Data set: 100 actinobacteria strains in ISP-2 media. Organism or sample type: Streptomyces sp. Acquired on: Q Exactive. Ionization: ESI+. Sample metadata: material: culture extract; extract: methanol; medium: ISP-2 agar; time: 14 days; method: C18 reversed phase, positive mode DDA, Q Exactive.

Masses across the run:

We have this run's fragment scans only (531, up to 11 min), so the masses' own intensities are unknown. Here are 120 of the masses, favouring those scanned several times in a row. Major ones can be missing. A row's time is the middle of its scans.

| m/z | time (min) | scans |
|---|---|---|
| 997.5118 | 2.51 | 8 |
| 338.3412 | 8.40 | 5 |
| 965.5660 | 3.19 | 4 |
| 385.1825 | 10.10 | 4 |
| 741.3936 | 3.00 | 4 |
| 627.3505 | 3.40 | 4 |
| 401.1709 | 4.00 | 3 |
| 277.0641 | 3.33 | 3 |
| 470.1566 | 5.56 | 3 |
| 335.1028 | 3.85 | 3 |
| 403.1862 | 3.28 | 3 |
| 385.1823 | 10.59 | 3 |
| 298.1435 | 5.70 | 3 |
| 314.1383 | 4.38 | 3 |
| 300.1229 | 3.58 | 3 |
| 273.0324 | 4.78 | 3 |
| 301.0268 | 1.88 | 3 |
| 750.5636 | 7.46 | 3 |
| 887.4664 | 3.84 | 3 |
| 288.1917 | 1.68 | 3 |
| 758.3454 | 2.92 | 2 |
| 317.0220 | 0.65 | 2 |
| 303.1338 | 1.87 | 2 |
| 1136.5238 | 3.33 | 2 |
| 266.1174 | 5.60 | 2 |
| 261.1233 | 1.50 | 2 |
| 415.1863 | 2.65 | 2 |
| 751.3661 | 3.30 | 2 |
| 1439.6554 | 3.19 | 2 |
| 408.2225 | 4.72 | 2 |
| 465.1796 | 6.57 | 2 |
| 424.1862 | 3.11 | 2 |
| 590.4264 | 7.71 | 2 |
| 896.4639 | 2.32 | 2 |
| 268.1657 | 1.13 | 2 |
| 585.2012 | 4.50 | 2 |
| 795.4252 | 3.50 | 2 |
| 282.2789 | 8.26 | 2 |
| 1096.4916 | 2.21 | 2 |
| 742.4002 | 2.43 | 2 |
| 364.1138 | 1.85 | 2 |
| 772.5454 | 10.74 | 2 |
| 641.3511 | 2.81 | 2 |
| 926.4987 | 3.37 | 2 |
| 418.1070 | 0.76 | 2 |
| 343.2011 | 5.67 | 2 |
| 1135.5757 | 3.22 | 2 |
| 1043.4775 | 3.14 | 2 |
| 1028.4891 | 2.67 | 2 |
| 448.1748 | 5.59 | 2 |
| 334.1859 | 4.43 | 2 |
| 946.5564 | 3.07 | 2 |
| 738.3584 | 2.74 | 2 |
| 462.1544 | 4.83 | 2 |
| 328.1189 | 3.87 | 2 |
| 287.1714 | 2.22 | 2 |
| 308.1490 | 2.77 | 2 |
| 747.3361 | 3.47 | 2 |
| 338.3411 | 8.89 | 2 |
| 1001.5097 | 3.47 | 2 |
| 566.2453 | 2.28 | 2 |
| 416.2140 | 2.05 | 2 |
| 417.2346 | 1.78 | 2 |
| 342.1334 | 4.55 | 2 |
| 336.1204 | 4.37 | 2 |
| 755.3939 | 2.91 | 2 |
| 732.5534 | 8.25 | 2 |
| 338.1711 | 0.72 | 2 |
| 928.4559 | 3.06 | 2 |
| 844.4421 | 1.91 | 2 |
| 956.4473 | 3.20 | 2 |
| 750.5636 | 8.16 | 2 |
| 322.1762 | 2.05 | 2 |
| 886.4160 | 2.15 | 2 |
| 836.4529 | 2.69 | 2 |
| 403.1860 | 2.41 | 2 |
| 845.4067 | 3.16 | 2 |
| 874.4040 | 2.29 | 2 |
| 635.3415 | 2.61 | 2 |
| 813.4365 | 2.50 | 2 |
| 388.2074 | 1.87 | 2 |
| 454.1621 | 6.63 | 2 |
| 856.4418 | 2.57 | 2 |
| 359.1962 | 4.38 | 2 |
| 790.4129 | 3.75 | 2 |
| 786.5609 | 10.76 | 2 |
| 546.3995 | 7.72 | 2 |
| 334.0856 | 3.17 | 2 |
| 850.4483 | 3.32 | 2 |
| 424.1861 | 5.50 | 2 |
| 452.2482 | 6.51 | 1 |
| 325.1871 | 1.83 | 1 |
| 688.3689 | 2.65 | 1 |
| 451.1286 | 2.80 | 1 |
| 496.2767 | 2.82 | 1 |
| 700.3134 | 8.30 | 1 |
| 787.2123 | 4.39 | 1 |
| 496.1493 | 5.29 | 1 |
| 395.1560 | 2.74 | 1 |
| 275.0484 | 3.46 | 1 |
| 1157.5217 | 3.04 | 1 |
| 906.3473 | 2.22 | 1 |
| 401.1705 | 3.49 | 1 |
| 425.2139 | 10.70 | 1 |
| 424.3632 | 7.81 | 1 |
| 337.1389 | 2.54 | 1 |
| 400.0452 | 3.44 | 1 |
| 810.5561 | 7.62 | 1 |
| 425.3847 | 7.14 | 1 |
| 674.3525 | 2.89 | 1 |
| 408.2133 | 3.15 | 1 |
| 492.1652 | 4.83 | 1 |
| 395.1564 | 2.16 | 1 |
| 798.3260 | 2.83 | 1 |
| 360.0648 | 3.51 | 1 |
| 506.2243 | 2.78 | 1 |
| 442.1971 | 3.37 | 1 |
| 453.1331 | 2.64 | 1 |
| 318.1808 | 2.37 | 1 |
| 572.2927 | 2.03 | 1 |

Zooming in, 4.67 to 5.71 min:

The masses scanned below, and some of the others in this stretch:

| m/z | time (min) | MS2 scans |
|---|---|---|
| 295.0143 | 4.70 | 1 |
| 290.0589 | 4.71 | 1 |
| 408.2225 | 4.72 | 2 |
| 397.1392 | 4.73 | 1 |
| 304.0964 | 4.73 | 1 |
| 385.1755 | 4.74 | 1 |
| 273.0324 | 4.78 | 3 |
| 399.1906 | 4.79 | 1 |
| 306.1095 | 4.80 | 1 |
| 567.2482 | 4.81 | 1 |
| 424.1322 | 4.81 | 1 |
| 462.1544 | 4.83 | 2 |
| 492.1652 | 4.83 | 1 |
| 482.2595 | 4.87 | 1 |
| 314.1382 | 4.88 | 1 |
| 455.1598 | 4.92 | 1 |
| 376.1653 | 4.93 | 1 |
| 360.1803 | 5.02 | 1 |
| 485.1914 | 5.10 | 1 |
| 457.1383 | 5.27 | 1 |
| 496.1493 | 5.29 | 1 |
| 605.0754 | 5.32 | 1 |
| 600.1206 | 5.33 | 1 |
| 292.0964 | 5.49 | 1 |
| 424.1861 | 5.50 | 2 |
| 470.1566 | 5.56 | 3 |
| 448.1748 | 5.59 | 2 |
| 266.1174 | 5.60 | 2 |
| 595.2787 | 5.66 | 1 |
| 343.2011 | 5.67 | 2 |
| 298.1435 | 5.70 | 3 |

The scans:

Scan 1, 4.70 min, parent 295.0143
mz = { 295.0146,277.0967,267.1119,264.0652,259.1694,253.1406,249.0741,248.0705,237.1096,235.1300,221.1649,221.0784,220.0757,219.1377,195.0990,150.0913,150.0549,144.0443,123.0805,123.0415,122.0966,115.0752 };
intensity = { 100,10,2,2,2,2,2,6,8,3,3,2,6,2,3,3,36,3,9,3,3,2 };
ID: Tentative composition C13H8N2NaO3S+. This ion alone may not settle the call.

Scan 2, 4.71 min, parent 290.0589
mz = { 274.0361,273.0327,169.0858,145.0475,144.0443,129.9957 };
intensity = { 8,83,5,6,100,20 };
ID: Tentative composition C13H12N3O3S+.
Fragment ions:
  129.9957 C4H4NO2S+
  144.0443 C9H6NO+
  273.0327 C13H9N2O3S+ loss of NH3
Candidates for C13H8N2O3S [M+NH4]+, with the chance of each:
  0.17 Indolokine A5, O=C(O)c1csc(C(=O)c2c[nH]c3ccccc23)n1
  0.83 none of these

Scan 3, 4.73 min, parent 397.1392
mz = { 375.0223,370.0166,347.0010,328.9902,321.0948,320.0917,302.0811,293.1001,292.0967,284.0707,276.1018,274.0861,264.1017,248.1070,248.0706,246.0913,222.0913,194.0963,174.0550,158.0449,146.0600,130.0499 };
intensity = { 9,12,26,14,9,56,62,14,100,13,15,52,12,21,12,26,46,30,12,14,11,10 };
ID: Likely formula C21H20N2O6 ([M+H]+, ion C21H21N2O6+).
Fragment ions:
  130.0499 C5H8NO3+
  146.0600 C9H8NO+
  158.0449 C6H8NO4+
  174.0550 C10H8NO2+
  194.0963 C14H12N+
  222.0913 C15H12NO+
  246.0913 C17H12NO+
  248.0706 C16H10NO2+
  248.1070 C17H14NO+
  264.1017 C17H14NO2+
  274.0861 C18H12NO2+
  276.1018 C18H14NO2+
  284.0707 C19H10NO2+
  292.0967 C18H14NO3+
  302.0811 C19H12NO3+
  320.0917 C19H14NO4+ loss of C2H7NO2

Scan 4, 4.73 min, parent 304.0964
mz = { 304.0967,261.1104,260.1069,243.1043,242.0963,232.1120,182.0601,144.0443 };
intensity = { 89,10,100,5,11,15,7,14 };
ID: Likely formula C19H13NO3 ([M+H]+, ion C19H14NO3+).
Fragment ions:
  144.0443 C9H6NO+
  182.0601 C12H8NO+
  232.1120 C17H14N+ loss of C2O3
  242.0963 C18H12N+ loss of CH2O3
  260.1069 C18H14NO+ loss of CO2
  304.0967 precursor

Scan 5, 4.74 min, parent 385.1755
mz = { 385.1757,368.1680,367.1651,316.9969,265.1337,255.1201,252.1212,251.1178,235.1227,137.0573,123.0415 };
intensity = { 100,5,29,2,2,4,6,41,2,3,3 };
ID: Tentative composition C21H25N2O5+.
Fragment ions:
  235.1227 C16H15N2+
  251.1178 C16H15N2O+
  265.1337 C17H17N2O+
  367.1651 C21H23N2O4+ loss of H2O
  385.1757 precursor

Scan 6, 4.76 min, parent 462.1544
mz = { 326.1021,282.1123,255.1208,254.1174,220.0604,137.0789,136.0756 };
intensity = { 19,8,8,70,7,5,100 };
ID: Ranked ion formulas (unconfirmed): C18H28N3O9S+ 0.39.

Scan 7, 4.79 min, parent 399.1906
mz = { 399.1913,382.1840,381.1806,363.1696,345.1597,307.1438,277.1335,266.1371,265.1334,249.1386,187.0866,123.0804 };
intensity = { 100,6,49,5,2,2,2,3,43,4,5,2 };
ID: Precursor loses H2O to 381.1806, 2 H2O to 363.1696.

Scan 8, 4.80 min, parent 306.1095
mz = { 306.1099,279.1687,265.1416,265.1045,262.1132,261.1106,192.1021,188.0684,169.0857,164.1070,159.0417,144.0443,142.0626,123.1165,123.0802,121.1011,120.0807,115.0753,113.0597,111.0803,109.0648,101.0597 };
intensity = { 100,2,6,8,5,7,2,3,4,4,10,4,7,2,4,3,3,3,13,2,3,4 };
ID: Fragments with one fitting formula: 123.1165 C9H15+, 121.1011 C9H13+, 120.0807 C8H10N+, 101.0597 C5H9O2+. Commonly read as 120.0807 (phenylalanine immonium), though other structures fit.

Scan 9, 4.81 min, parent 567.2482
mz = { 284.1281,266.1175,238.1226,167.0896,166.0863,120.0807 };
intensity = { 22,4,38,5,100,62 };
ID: Composition C34H35N2O6+; not identified further. Class: Carboxylic acids and derivatives.
Fragment ions:
  120.0807 C8H10N+
  166.0863 C9H12NO2+
  238.1226 C16H16NO+
  266.1175 C17H16NO2+
  284.1281 C17H18NO3+

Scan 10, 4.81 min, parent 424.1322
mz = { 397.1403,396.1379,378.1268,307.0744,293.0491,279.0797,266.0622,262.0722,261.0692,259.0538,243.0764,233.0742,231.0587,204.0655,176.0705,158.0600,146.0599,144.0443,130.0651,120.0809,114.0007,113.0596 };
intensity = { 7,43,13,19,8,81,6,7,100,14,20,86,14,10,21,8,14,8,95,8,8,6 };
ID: Likely formula C22H21N3O4S ([M+H]+, ion C22H22N3O4S+).
Fragment ions:
  113.0596 C6H9O2+
  114.0007 C4H4NOS+
  120.0809 C8H10N+
  130.0651 C9H8N+
  144.0443 C9H6NO+
  146.0599 C9H8NO+
  158.0600 C10H8NO+
  176.0705 C10H10NO2+
  204.0655 C11H10NO3+
  231.0587 C12H11N2OS+
  233.0742 C12H13N2OS+
  243.0764 C13H11N2O3+
  266.0622 C16H12NOS+
  307.0744 C14H15N2O4S+
  378.1268 C21H20N3O2S+ loss of CH2O2
  396.1379 C21H22N3O3S+ loss of CO

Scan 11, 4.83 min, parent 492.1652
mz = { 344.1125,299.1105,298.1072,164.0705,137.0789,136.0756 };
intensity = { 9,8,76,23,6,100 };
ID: Tentative composition C27H26NO8+.
Fragment ions:
  136.0756 C8H10NO+
  164.0705 C9H10NO2+
  298.1072 C17H16NO4+
  344.1125 C18H18NO6+

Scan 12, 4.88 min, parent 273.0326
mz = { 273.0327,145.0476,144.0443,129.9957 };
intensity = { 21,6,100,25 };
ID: Likely Indolokine A5, O=C(O)c1csc(C(=O)c2c[nH]c3ccccc23)n1 (C13H8N2O3S, [M+H]+).
Fragment ions:
  129.9957 C4H4NO2S+ (piece *c1nc(C(=O)O)cs1)
  144.0443 C9H6NO+ (piece *C(=O)c1c[nH]c2ccccc12)
  273.0327 precursor
Candidates for C13H8N2O3S [M+H]+, with the chance of each:
  0.74 Indolokine A5, O=C(O)c1csc(C(=O)c2c[nH]c3ccccc23)n1
  0.03 1H-indole-3-carbonyl 1,3-thiazole-4-carboxylate, O=C(OC(=O)c1c[nH]c2ccccc12)c1cscn1
  0.23 none of these

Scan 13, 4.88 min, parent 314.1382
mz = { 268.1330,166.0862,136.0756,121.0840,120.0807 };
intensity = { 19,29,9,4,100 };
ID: Likely formula C18H19NO4 ([M+H]+, ion C18H20NO4+). Class: Carboxylic acids and derivatives.
Fragment ions:
  120.0807 C8H10N+
  136.0756 C8H10NO+
  166.0862 C9H12NO2+
  268.1330 C17H18NO2+ loss of CH2O2
Candidates for C18H19NO4 [M+H]+, with the chance of each:
  0.14 O=C(NC(Cc1ccccc1)C(=O)O)C(O)Cc1ccccc1 (in silico)
  0.05 O=C(O)C(Cc1ccccc1)NC1OC(=O)C2C3C=CC(C3)C12
  0.81 none of these

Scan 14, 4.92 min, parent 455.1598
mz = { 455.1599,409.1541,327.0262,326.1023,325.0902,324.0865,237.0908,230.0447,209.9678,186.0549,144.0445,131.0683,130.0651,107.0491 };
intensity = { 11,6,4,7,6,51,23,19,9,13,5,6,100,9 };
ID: Tentative composition C27H23N2O5+.
Fragment ions:
  107.0491 C7H7O+
  130.0651 C9H8N+
  144.0445 C9H6NO+
  186.0549 C11H8NO2+
  230.0447 C12H8NO4+
  237.0908 C16H13O2+
  324.0865 C18H14NO5+
  326.1023 C18H16NO5+
  409.1541 C26H21N2O3+ loss of CH2O2
  455.1599 precursor

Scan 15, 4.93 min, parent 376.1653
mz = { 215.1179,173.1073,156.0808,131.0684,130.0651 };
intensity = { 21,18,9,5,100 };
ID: Likely formula C22H21N3O3 ([M+H]+, ion C22H22N3O3+).
Fragment ions:
  130.0651 C9H8N+
  156.0808 C11H10N+
  173.1073 C11H13N2+
  215.1179 C13H15N2O+
Candidates for C22H21N3O3 [M+H]+, with the chance of each:
  0.25 O=C(Cc1c[nH]c2ccccc12)NC(CCc1c[nH]c2ccccc12)C(=O)O
  0.75 none of these

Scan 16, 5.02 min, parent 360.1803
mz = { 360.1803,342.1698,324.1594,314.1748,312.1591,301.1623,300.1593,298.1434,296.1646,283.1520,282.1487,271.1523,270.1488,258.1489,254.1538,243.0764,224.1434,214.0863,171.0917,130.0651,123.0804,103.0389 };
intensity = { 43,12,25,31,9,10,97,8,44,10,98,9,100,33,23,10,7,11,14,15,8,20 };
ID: Likely formula C20H25NO5 ([M+H]+, ion C20H26NO5+).
Fragment ions:
  103.0389 C4H7O3+
  123.0804 C8H11O+
  130.0651 C9H8N+
  214.0863 C13H12NO2+
  224.1434 C16H18N+
  254.1538 C17H20NO+
  258.1489 C16H20NO2+
  270.1488 C17H20NO2+ loss of C3H6O3
  282.1487 C18H20NO2+ loss of C2H6O3
  296.1646 C19H22NO2+ loss of CH2O2 + H2O
  298.1434 C18H20NO3+ loss of C2H6O2
  300.1593 C18H22NO3+ loss of C2H4O2
  312.1591 C19H22NO3+ loss of CH4O2
  314.1748 C19H24NO3+ loss of CH2O2
  324.1594 C20H22NO3+ loss of 2 H2O
  342.1698 C20H24NO4+ loss of H2O
  360.1803 precursor

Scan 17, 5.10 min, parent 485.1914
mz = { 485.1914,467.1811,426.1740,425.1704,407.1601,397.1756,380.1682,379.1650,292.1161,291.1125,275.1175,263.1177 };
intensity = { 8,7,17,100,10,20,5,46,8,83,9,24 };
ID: Likely formula C25H28N2O8 ([M+H]+, ion C25H29N2O8+).
Fragment ions:
  263.1177 C17H15N2O+
  275.1175 C18H15N2O+
  291.1125 C18H15N2O2+
  379.1650 C22H23N2O4+
  397.1756 C22H25N2O5+ loss of C3H4O3
  407.1601 C23H23N2O5+ loss of C2H6O3
  425.1704 C23H25N2O6+ loss of C2H4O2
  467.1811 C25H27N2O7+ loss of H2O
  485.1914 precursor

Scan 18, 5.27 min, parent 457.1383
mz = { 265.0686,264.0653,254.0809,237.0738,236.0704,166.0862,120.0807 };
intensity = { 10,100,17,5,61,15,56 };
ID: Tentative composition C26H21N2O6+.
Fragment ions:
  120.0807 C8H10N+
  166.0862 C9H12NO2+
  236.0704 C15H10NO2+
  254.0809 C15H12NO3+
  264.0653 C16H10NO3+

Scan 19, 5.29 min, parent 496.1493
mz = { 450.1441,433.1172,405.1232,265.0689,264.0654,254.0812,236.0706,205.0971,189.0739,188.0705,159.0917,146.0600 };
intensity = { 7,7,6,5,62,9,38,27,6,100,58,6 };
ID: Tentative composition C28H22N3O6+.
Fragment ions:
  146.0600 C9H8NO+
  159.0917 C10H11N2+
  188.0705 C11H10NO2+
  205.0971 C11H13N2O2+
  236.0706 C15H10NO2+
  254.0812 C15H12NO3+
  264.0654 C16H10NO3+
  405.1232 C26H17N2O3+ loss of C2H5NO3
  433.1172 C27H17N2O4+ loss of CH5NO2
  450.1441 C27H20N3O4+ loss of CH2O2
Candidates for C28H21N3O6 [M+H]+, with the chance of each:
  0.11 O=C(C=CC(=O)NC(Cc1c[nH]c2ccccc12)C(=O)O)Nc1ccc2c(c1)oc(=O)c1ccccc12 (in silico)
  0.89 none of these

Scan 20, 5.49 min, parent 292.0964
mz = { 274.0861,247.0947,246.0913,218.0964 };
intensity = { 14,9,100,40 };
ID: Likely formula C18H13NO3 ([M+H]+, ion C18H14NO3+).
Fragment ions:
  218.0964 C16H12N+ loss of C2H2O3
  246.0913 C17H12NO+ loss of CH2O2
  274.0861 C18H12NO2+ loss of H2O
Candidates for C18H13NO3 [M+H]+, with the chance of each:
  0.18 O=C(O)C1C(=O)c2[nH]c3ccccc3c2C1c1ccccc1
  0.05 2-(3-oxo-4,5-diphenyl-1H-pyrrol-2-ylidene)acetic acid, O=C(O)C=C1NC(c2ccccc2)=C(c2ccccc2)C1=O
  0.04 3-(2,3-dihydroindol-1-yl)-4-phenylfuran-2,5-dione, O=C1OC(=O)C(N2CCc3ccccc32)=C1c1ccccc1
  0.73 none of these

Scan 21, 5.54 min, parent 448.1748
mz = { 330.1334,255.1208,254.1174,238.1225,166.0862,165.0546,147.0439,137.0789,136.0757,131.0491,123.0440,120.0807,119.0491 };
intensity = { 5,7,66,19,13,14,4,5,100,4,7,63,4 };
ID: Tentative composition C26H26NO6+. This ion alone may not settle the call.
Fragment ions:
  119.0491 C8H7O+
  120.0807 C8H10N+
  123.0440 C7H7O2+
  131.0491 C9H7O+
  136.0757 C8H10NO+
  147.0439 C9H7O2+
  165.0546 C9H9O3+
  166.0862 C9H12NO2+
  238.1225 C16H16NO+
  254.1174 C16H16NO2+
  330.1334 C18H20NO5+

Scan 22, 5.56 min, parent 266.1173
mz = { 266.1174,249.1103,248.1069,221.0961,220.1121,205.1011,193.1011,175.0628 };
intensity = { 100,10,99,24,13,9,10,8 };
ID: Likely formula C17H15NO2 ([M+H]+, ion C17H16NO2+).
Fragment ions:
  193.1011 C15H13+ loss of C2H3NO2
  205.1011 C16H13+ loss of CH3NO2
  220.1121 C16H14N+ loss of CH2O2
  221.0961 C16H13O+ loss of CH3NO
  248.1069 C17H14NO+ loss of H2O
  266.1174 precursor

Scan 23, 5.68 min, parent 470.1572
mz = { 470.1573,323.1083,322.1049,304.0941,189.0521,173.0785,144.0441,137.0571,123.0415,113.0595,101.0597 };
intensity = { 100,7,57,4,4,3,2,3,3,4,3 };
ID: Likely formula C26H25NO6 ([M+Na]+, ion C26H25NNaO6+).
Fragment ions:
  101.0597 C5H9O2+
  113.0595 C6H9O2+
  123.0415 C5H8NaO2+
  137.0571 C6H10NaO2+
  144.0441 C9H6NO+
  173.0785 C6H14NaO4+
  189.0521 C9H10NaO3+
  304.0941 C17H15NNaO3+
  322.1049 C17H17NNaO4+
  470.1573 precursor

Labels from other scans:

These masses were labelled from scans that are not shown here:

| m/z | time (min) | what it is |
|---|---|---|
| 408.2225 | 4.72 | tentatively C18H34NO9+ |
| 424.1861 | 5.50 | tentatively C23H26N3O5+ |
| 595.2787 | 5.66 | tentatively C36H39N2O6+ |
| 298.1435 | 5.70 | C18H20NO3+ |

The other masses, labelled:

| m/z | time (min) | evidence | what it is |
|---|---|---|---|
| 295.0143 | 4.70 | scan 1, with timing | probably [M+Na]+ of the molecule that gives 273.0324 (likely Indolokine A5) |
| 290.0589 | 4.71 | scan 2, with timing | probably [M+NH4]+ of the molecule that gives 273.0324 (likely Indolokine A5) |
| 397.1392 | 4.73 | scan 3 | probably C21H20N2O6 [M+H]+ |
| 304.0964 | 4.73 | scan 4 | probably C19H13NO3 [M+H]+ |
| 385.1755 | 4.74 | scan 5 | tentatively C21H25N2O5+ |
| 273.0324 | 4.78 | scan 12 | likely Indolokine A5, C13H8N2O3S [M+H]+ |
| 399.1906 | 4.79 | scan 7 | no label |
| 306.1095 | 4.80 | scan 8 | no label |
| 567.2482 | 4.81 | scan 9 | C34H35N2O6+ |
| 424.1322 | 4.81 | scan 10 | probably C22H21N3O4S [M+H]+ |
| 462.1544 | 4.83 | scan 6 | no label |
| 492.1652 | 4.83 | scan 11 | tentatively C27H26NO8+ |
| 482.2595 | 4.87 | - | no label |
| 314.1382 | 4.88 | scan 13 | probably C18H19NO4 [M+H]+ |
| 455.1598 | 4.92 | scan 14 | tentatively C27H23N2O5+ |
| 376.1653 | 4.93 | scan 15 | probably C22H21N3O3 [M+H]+ |
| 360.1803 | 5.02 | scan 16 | probably C20H25NO5 [M+H]+ |
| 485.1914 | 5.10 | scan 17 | probably C25H28N2O8 [M+H]+ |
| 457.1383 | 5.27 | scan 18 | tentatively C26H21N2O6+ |
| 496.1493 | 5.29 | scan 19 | tentatively C28H22N3O6+ |
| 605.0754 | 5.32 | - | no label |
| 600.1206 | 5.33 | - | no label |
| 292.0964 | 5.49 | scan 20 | probably C18H13NO3 [M+H]+ |
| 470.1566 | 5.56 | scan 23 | probably C26H25NO6 [M+Na]+ |
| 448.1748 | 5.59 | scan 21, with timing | probably [M+H]+ of the molecule that gives 470.1566 (C26H25NO6) |
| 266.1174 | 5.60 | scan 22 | probably C17H15NO2 [M+H]+ |
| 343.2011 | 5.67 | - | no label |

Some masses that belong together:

- At 4.78 min, 3 masses probably come from one molecule, likely Indolokine A5 (C13H8N2O3S): 273.0324 [M+H]+, 295.0143 [M+Na]+ and 290.0589 [M+NH4]+.
- At 5.56 min, 2 masses probably come from one molecule, C26H25NO6: 470.1566 [M+Na]+ and 448.1748 [M+H]+.